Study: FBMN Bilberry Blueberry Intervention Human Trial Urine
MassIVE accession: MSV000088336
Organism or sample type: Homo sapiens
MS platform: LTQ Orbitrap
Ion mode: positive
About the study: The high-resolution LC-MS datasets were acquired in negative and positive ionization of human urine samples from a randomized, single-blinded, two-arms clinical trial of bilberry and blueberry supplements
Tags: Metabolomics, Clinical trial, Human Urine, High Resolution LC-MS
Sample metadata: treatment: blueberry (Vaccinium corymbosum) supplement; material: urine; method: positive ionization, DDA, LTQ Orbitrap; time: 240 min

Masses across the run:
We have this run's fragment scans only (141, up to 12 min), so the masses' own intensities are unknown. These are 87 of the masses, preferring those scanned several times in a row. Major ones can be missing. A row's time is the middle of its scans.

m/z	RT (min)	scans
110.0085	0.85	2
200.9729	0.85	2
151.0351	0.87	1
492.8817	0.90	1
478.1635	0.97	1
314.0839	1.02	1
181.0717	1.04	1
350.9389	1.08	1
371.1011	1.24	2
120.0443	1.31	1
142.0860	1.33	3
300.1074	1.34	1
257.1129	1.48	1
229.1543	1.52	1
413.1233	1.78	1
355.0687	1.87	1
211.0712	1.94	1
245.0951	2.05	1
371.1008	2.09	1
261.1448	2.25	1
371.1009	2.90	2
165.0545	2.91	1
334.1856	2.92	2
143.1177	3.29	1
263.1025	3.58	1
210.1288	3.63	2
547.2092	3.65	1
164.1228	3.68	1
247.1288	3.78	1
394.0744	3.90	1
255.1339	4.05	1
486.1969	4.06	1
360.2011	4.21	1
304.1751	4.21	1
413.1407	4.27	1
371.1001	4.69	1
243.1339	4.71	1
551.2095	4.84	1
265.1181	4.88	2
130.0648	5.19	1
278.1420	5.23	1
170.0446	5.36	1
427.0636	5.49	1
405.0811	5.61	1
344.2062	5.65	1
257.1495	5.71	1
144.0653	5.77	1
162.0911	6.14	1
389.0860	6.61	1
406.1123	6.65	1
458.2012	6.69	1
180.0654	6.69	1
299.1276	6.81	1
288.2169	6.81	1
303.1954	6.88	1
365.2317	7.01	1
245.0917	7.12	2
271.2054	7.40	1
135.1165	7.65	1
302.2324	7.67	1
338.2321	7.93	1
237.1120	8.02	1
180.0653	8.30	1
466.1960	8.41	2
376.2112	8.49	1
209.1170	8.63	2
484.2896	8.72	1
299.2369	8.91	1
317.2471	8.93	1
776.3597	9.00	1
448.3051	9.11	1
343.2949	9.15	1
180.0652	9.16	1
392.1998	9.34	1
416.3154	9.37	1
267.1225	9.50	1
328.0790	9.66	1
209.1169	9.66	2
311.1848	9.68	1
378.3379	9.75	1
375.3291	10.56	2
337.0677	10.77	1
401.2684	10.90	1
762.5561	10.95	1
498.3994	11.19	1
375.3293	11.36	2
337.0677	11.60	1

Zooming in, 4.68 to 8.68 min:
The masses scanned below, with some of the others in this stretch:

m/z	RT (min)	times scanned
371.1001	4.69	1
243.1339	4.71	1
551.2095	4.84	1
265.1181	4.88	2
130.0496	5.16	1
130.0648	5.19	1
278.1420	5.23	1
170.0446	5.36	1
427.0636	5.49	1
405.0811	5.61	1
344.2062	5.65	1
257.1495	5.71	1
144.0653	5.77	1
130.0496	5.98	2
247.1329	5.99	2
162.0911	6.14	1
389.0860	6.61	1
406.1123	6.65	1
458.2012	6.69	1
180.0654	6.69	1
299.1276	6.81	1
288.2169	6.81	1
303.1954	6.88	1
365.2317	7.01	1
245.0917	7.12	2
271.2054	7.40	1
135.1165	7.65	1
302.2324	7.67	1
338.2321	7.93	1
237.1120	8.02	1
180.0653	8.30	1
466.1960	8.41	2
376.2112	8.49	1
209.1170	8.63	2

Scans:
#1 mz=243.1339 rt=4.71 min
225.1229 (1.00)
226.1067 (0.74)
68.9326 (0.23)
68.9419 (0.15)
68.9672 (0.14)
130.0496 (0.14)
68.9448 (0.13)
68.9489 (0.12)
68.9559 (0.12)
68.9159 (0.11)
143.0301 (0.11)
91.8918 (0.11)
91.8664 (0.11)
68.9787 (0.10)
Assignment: The ion is C11H19N2O4+.
Peak assignments:
  m/z 226.1067 C11H16NO4+ loss of NH3
  m/z 225.1229 C11H17N2O3+ loss of H2O
  m/z 130.0496 C5H8NO3+ loss of C6H11NO

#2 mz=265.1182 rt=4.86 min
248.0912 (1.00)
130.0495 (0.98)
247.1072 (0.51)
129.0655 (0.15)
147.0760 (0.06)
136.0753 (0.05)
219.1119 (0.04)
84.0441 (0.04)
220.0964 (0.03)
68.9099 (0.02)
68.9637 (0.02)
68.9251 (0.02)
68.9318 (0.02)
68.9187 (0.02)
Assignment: Formula C13H16N2O4, ion [M+H]+. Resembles Phenylacetylglutamine (NC(=O)CCC(NC(=O)Cc1ccccc1)C(=O)O) but not peak for peak; possibly an isomer. Belongs to Organic acids and derivatives / Carboxylic acids and derivatives.
Peak assignments:
  m/z 248.0912 C13H14NO4+ loss of NH3
  m/z 247.1072 C13H15N2O3+ loss of H2O
  m/z 147.0760 C5H11N2O3+ loss of C8H6O
  m/z 136.0753 C8H10NO+ loss of C5H7NO3
  m/z 130.0495 C5H8NO3+ loss of C8H9NO
  m/z 129.0655 C5H9N2O2+ loss of C8H8O2
  m/z 84.0441 C4H6NO+ loss of C9H11NO3

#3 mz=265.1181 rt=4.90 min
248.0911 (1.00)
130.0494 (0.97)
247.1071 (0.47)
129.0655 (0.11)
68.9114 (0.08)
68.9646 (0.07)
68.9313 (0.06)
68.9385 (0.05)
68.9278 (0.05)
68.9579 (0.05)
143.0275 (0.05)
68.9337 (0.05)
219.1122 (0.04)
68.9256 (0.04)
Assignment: [M+H]+ of C13H16N2O4, probably Phenylacetylglutamine, NC(=O)CCC(NC(=O)Cc1ccccc1)C(=O)O. Class: Carboxylic acids and derivatives.
Peak assignments:
  m/z 248.0911 C13H14NO4+ loss of NH3
  m/z 247.1071 C13H15N2O3+ loss of H2O
  m/z 219.1122 C12H15N2O2+ loss of CH2O2
  m/z 130.0494 C5H8NO3+ (piece *C(CCC(N)=O)C(=O)O)
  m/z 129.0655 C5H9N2O2+ loss of C8H8O2
Structure candidates for C13H16N2O4 [M+H]+, most likely first:
  Phenylacetylglutamine, NC(=O)CCC(NC(=O)Cc1ccccc1)C(=O)O 80%
  something else 20%

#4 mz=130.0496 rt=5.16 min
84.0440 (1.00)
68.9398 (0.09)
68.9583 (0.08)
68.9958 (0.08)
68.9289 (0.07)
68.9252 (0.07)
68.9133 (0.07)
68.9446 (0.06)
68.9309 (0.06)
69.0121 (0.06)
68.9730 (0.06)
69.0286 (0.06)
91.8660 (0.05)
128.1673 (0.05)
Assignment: The ion is C5H8NO3+.
Peak assignments:
  m/z 84.0440 C4H6NO+ loss of CH2O2

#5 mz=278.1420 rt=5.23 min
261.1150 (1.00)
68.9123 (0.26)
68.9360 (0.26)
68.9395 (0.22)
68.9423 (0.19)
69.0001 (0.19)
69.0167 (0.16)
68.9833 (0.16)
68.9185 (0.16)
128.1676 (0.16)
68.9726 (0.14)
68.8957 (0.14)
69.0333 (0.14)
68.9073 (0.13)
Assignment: Precursor loses NH3 to 261.1150.

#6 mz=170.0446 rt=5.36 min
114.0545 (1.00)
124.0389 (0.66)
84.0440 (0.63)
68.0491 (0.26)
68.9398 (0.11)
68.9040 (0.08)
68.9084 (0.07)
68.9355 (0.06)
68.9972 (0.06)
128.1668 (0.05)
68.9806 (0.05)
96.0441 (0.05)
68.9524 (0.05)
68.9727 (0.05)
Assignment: The ion is C7H8NO4+.
Peak assignments:
  m/z 124.0389 C6H6NO2+ loss of CH2O2
  m/z 114.0545 C5H8NO2+ loss of C2O2
  m/z 96.0441 C5H6NO+ loss of C2H2O3
  m/z 84.0440 C4H6NO+ loss of C3H2O3
  m/z 68.9972 C3HO2+ loss of C4H7NO2
  m/z 68.0491 C4H6N+ loss of C3H2O4

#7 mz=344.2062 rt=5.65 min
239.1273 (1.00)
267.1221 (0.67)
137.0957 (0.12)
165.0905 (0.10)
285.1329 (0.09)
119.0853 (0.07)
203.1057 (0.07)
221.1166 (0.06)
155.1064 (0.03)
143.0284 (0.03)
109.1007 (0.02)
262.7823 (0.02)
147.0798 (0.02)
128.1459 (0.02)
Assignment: The ion is C17H30NO6+.
Peak assignments:
  m/z 285.1329 C14H21O6+ loss of C3H9N
  m/z 267.1221 C14H19O5+
  m/z 239.1273 C13H19O4+ loss of C4H11NO2
  m/z 165.0905 C10H13O2+ loss of C7H17NO4
  m/z 137.0957 C9H13O+
  m/z 119.0853 C9H11+

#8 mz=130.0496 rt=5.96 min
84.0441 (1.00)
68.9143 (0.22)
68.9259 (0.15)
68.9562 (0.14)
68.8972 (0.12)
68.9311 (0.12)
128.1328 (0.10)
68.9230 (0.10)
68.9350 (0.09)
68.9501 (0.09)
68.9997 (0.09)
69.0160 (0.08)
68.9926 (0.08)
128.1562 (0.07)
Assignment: The ion is C5H8NO3+.
Peak assignments:
  m/z 84.0441 C4H6NO+ loss of CH2O2
Structure candidates for C5H7NO3 [M+H]+, most likely first:
  Pyroglutamic acid, O=C1CCC(C(=O)O)N1 5%
  1-Pyrroline-4-hydroxy-2-carboxylate, O=C(O)C1=NCC(O)C1 5%
  4-Oxoproline, O=C1CNC(C(=O)O)C1 4%
  something else 86%

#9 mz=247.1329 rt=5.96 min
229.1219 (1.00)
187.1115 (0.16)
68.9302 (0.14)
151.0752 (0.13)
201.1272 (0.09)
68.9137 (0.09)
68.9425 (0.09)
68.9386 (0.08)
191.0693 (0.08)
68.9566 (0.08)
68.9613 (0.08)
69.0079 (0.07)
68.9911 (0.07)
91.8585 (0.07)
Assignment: The ion is C15H19O3+.
Peak assignments:
  m/z 229.1219 C15H17O2+ loss of H2O
  m/z 201.1272 C14H17O+ loss of CH2O2
  m/z 191.0693 C11H11O3+ loss of C4H8
  m/z 187.1115 C13H15O+ loss of C2H4O2
  m/z 151.0752 C9H11O2+ loss of C6H8O

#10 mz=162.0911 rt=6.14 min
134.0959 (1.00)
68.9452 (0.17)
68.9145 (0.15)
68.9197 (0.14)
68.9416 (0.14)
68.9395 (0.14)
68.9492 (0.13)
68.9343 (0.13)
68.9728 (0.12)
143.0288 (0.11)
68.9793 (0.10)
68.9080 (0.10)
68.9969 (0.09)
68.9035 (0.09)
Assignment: Best ion formula, uncertain: C10H12NO+. Some main peaks are unassigned, so the spectrum may be mixed.

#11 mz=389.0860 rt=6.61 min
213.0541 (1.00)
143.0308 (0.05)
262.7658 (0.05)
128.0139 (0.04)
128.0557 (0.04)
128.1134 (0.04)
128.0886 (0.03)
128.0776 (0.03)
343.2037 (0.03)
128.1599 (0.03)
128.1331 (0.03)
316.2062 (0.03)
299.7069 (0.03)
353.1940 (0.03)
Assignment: Best ion formula, uncertain: C19H17O9+.
Peak assignments:
  m/z 213.0541 C13H9O3+ loss of C6H8O6

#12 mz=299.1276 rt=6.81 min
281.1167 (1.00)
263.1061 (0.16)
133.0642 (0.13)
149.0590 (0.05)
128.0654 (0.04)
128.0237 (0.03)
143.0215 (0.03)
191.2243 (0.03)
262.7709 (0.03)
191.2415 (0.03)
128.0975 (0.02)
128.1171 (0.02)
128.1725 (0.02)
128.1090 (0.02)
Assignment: The ion is C18H19O4+. A better scan would help confirm this.
Peak assignments:
  m/z 281.1167 C18H17O3+ loss of H2O
  m/z 263.1061 C18H15O2+ loss of 2 H2O
  m/z 149.0590 C9H9O2+ loss of C9H10O2
  m/z 133.0642 C9H9O+ loss of C9H10O3

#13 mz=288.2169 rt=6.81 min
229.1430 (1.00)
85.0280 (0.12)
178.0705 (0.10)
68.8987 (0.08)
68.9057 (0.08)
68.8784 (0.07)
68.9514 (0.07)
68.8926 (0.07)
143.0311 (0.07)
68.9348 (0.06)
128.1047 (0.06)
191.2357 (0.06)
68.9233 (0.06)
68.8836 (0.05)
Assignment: The ion is C15H30NO4+.
Peak assignments:
  m/z 229.1430 C12H21O4+ loss of C3H9N
  m/z 85.0280 C4H5O2+

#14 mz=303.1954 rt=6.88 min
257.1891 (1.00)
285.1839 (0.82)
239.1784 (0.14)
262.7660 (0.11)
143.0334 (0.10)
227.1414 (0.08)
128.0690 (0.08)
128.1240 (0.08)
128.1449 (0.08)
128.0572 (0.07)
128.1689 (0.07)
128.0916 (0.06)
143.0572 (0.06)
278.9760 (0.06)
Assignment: Best ion formula, uncertain: C19H27O3+. May be an in-source fragment.
Peak assignments:
  m/z 285.1839 C19H25O2+ loss of H2O
  m/z 257.1891 C18H25O+ loss of CH2O2
  m/z 239.1784 C18H23+ loss of CH2O2 + H2O

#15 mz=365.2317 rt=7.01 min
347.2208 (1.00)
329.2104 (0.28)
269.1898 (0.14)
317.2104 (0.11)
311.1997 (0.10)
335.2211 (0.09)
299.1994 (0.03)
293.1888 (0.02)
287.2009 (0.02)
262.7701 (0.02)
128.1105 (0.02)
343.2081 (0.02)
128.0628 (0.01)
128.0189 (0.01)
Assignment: Likely Tetrahydrocortisone, CC12CCC(O)CC1CCC1C2C(=O)CC2(C)C1CCC2(O)C(=O)CO or a close isomer (C21H32O5, [M+H]+). Class: Steroids and steroid derivatives.
Peak assignments:
  m/z 347.2208 C21H31O4+ loss of H2O
  m/z 335.2211 C20H31O4+ loss of CH2O
  m/z 329.2104 C21H29O3+ loss of 2 H2O
  m/z 317.2104 C20H29O3+ loss of CH4O2
  m/z 311.1997 C21H27O2+ loss of 3 H2O
  m/z 269.1898 C19H25O+
Structure candidates for C21H32O5 [M+H]+, most likely first:
  Tetrahydrocortisone, CC12CCC(O)CC1CCC1C2C(=O)CC2(C)C1CCC2(O)C(=O)CO 49%
  CC(=O)C1(O)C(O)CC2C3CCC4CC(O)CCC4(C)C3C(=O)CC21C 8%
  CC12C(=CC(=O)CC1O)CCC1C2CCC2(C)C1CCC2(O)C(O)CO 7%
  something else 36%

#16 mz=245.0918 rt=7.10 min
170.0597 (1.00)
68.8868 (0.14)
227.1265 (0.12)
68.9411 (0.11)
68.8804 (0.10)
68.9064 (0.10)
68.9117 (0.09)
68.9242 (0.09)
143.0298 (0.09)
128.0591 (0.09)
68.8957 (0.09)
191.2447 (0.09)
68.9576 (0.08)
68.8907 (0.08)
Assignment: Ion C13H13N2O3+, likely [M+H]+ of C13H12N2O3; structure open.
Peak assignments:
  m/z 170.0597 C11H8NO+ loss of C2H5NO2
Structure candidates for C13H12N2O3 [M+H]+, most likely first:
  Indolyl-3-acryloylglycine, O=C(O)CNC(=O)C=Cc1c[nH]c2ccccc12 29%
  something else 71%

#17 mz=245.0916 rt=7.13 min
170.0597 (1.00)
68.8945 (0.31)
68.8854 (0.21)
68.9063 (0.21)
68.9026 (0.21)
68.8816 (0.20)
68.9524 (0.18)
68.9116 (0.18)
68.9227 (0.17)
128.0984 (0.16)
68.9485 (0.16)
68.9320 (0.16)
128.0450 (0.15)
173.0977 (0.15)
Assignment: Best ion formula, uncertain: C13H13N2O3+. A better scan would help confirm this. Some main peaks are unassigned, so the spectrum may be mixed.

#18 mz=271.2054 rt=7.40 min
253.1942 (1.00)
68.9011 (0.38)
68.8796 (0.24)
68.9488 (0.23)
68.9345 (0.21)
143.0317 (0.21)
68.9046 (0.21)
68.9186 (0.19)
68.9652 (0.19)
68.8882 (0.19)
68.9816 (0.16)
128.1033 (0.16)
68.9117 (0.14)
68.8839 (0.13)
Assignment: Ion C19H27O+, likely [M+H]+ of C19H26O; structure open. Some main peaks are unassigned, so the spectrum may be mixed.

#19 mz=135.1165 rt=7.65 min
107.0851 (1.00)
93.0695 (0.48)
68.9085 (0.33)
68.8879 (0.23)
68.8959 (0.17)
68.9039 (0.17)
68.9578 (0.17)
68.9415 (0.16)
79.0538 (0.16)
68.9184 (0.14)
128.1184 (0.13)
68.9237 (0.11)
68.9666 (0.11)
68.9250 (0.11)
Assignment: The ion is C10H15+. Some main peaks are unassigned, so the spectrum may be mixed.

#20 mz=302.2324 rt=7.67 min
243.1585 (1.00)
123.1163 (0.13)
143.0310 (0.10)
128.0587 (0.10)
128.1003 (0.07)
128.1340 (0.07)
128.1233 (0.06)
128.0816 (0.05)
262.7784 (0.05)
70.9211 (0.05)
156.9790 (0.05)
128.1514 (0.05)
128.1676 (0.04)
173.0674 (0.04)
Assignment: Best ion formula, uncertain: C16H32NO4+.
Peak assignments:
  m/z 243.1585 C13H23O4+ loss of C3H9N
  m/z 123.1163 C9H15+ loss of C7H17NO4

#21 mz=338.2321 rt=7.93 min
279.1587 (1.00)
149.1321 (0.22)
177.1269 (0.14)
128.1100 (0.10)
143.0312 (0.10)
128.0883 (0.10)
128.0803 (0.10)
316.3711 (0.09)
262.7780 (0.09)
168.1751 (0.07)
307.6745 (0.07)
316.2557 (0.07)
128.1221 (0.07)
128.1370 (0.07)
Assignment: The ion is C19H32NO4+.
Peak assignments:
  m/z 279.1587 C16H23O4+ loss of C3H9N
  m/z 177.1269 C12H17O+ loss of C7H15NO3
  m/z 168.1751 C11H22N+ loss of C8H10O4
  m/z 149.1321 C11H17+ loss of C8H15NO4

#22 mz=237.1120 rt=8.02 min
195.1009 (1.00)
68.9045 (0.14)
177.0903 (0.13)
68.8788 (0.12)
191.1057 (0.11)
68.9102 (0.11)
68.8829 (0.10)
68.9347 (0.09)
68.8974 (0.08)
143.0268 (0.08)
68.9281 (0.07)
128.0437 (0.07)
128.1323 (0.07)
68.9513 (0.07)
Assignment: The ion is C13H17O4+.
Peak assignments:
  m/z 195.1009 C11H15O3+ loss of C2H2O
  m/z 191.1057 C12H15O2+ loss of CH2O2
  m/z 177.0903 C11H13O2+ loss of C2H4O2

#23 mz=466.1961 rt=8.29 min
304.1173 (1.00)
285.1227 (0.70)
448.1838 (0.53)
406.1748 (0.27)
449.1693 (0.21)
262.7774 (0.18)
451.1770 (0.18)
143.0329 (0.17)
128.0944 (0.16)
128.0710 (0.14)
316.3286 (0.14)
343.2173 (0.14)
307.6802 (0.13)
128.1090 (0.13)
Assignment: Best ion formula, uncertain: C25H28N3O6+. A better scan would help confirm this.
Peak assignments:
  m/z 449.1693 C25H25N2O6+ loss of NH3
  m/z 406.1748 C23H24N3O4+ loss of C2H4O2
  m/z 304.1173 C16H18NO5+ loss of C9H10N2O
  m/z 285.1227 C16H17N2O3+ loss of C9H11NO3
  m/z 128.0710 C6H10NO2+
Structure candidates for C25H27N3O6 [M+H]+, most likely first:
  Uroerythrin, C=CC1=C(C)C(=O)N=C1C=c1[nH]c(=Cc2[nH]c(O)c(C)c2CCC(=O)O)c(CCC(=O)O)c1C 23%
  C=CC1=C(C)C(=Cc2[nH]c(C=C3NC(=O)C(C)=C3CCC(=O)O)c(CCC(=O)O)c2C)NC1=O 18%
  something else 59%

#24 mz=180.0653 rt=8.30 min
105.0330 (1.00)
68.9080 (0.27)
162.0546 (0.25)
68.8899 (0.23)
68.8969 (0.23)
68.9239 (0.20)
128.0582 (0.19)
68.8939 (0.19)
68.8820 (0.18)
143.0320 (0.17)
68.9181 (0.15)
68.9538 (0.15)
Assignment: Ion C9H10NO3+, likely [M+H]+ of C9H9NO3; structure open. Some main peaks are unassigned, so the spectrum may be mixed.

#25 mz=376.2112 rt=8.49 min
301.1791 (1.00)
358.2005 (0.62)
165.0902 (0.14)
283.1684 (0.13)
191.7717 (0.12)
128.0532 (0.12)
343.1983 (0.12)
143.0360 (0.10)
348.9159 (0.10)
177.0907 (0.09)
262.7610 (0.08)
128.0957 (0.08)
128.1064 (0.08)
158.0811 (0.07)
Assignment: Ion C21H30NO5+, likely [M+H]+ of C21H29NO5; structure open.
Peak assignments:
  m/z 358.2005 C21H28NO4+ loss of H2O
  m/z 301.1791 C19H25O3+ loss of C2H5NO2
  m/z 283.1684 C19H23O2+ loss of C2H7NO3
  m/z 177.0907 C11H13O2+ loss of C10H17NO3
  m/z 165.0902 C10H13O2+
  m/z 158.0811 C7H12NO3+
  m/z 128.1064 C7H14NO+

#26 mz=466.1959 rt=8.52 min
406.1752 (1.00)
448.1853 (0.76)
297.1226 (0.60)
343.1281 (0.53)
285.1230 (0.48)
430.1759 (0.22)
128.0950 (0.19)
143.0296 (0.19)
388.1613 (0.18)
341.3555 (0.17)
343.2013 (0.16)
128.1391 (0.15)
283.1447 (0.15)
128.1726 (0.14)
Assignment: Ion C25H28N3O6+, likely [M+H]+ of C25H27N3O6; structure open. Class: Tetrapyrroles and derivatives.
Peak assignments:
  m/z 448.1853 C25H26N3O5+ loss of H2O
  m/z 430.1759 C25H24N3O4+ loss of 2 H2O
  m/z 406.1752 C23H24N3O4+ loss of C2H4O2
  m/z 388.1613 C20H24N2O6+•
  m/z 343.1281 C18H19N2O5+ loss of C7H9NO
  m/z 297.1226 C17H17N2O3+ loss of C8H11NO3
  m/z 285.1230 C16H17N2O3+ loss of C9H11NO3
Structure candidates for C25H27N3O6 [M+H]+, most likely first:
  Uroerythrin, C=CC1=C(C)C(=O)N=C1C=c1[nH]c(=Cc2[nH]c(O)c(C)c2CCC(=O)O)c(CCC(=O)O)c1C 25%
  C=CC1=C(C)C(=Cc2[nH]c(C=C3NC(=O)C(C)=C3CCC(=O)O)c(CCC(=O)O)c2C)NC1=O 23%
  something else 52%

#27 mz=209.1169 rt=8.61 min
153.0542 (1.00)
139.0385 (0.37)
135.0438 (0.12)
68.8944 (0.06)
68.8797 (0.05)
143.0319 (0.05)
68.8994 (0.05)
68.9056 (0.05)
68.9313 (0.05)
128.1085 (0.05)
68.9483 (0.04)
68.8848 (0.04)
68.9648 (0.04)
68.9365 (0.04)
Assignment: Best ion formula, uncertain: C12H17O3+. This spectrum alone may not be enough to confirm it.
Peak assignments:
  m/z 153.0542 C8H9O3+ loss of C4H8
  m/z 139.0385 C7H7O3+ loss of C5H10
  m/z 135.0438 C8H7O2+ loss of C4H10O

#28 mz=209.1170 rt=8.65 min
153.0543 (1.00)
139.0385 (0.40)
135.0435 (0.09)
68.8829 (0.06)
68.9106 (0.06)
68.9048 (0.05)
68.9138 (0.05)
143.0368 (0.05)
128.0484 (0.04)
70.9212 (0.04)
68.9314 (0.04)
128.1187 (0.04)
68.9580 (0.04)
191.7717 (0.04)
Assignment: Best ion formula, uncertain: C12H17O3+. This spectrum alone may not be enough to confirm it.
Peak assignments:
  m/z 153.0543 C8H9O3+ loss of C4H8
  m/z 139.0385 C7H7O3+ loss of C5H10
  m/z 135.0435 C8H7O2+ loss of C4H10O

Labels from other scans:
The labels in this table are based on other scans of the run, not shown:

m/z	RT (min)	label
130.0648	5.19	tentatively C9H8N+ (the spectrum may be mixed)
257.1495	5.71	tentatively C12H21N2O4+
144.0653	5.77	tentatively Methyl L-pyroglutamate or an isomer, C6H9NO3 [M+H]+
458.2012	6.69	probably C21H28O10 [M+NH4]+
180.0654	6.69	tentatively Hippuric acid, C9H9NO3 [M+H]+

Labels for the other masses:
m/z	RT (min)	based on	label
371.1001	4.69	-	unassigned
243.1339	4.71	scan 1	C11H19N2O4+
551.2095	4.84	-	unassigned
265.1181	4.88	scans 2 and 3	likely Phenylacetylglutamine, C13H16N2O4 [M+H]+
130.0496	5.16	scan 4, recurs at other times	C5H8NO3+ (perhaps background, or a peak's tail)
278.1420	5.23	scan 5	unassigned
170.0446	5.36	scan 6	C7H8NO4+
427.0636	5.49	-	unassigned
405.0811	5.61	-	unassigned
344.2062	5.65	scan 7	C17H30NO6+
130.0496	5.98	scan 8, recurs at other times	C5H8NO3+ (perhaps background, or a peak's tail)
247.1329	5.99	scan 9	C15H19O3+
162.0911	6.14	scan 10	tentatively C10H12NO+ (the spectrum may be mixed)
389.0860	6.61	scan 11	tentatively C19H17O9+
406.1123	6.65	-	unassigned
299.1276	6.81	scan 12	probably C18H19O4+
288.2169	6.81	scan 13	C15H30NO4+
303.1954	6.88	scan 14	tentatively C19H27O3+
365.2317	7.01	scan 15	likely Tetrahydrocortisone or an isomer, C21H32O5 [M+H]+
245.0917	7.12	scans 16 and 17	probably C13H12N2O3 [M+H]+
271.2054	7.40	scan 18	probably C19H26O [M+H]+ (the spectrum may be mixed)
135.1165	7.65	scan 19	probably C10H15+ (the spectrum may be mixed)
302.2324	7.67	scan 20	tentatively C16H32NO4+
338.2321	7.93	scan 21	C19H32NO4+
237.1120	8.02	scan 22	C13H17O4+
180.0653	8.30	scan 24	probably C9H9NO3 [M+H]+ (the spectrum may be mixed)
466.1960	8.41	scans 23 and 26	probably C25H27N3O6 [M+H]+
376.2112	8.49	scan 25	probably C21H29NO5 [M+H]+
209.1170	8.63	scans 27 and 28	tentatively C12H17O3+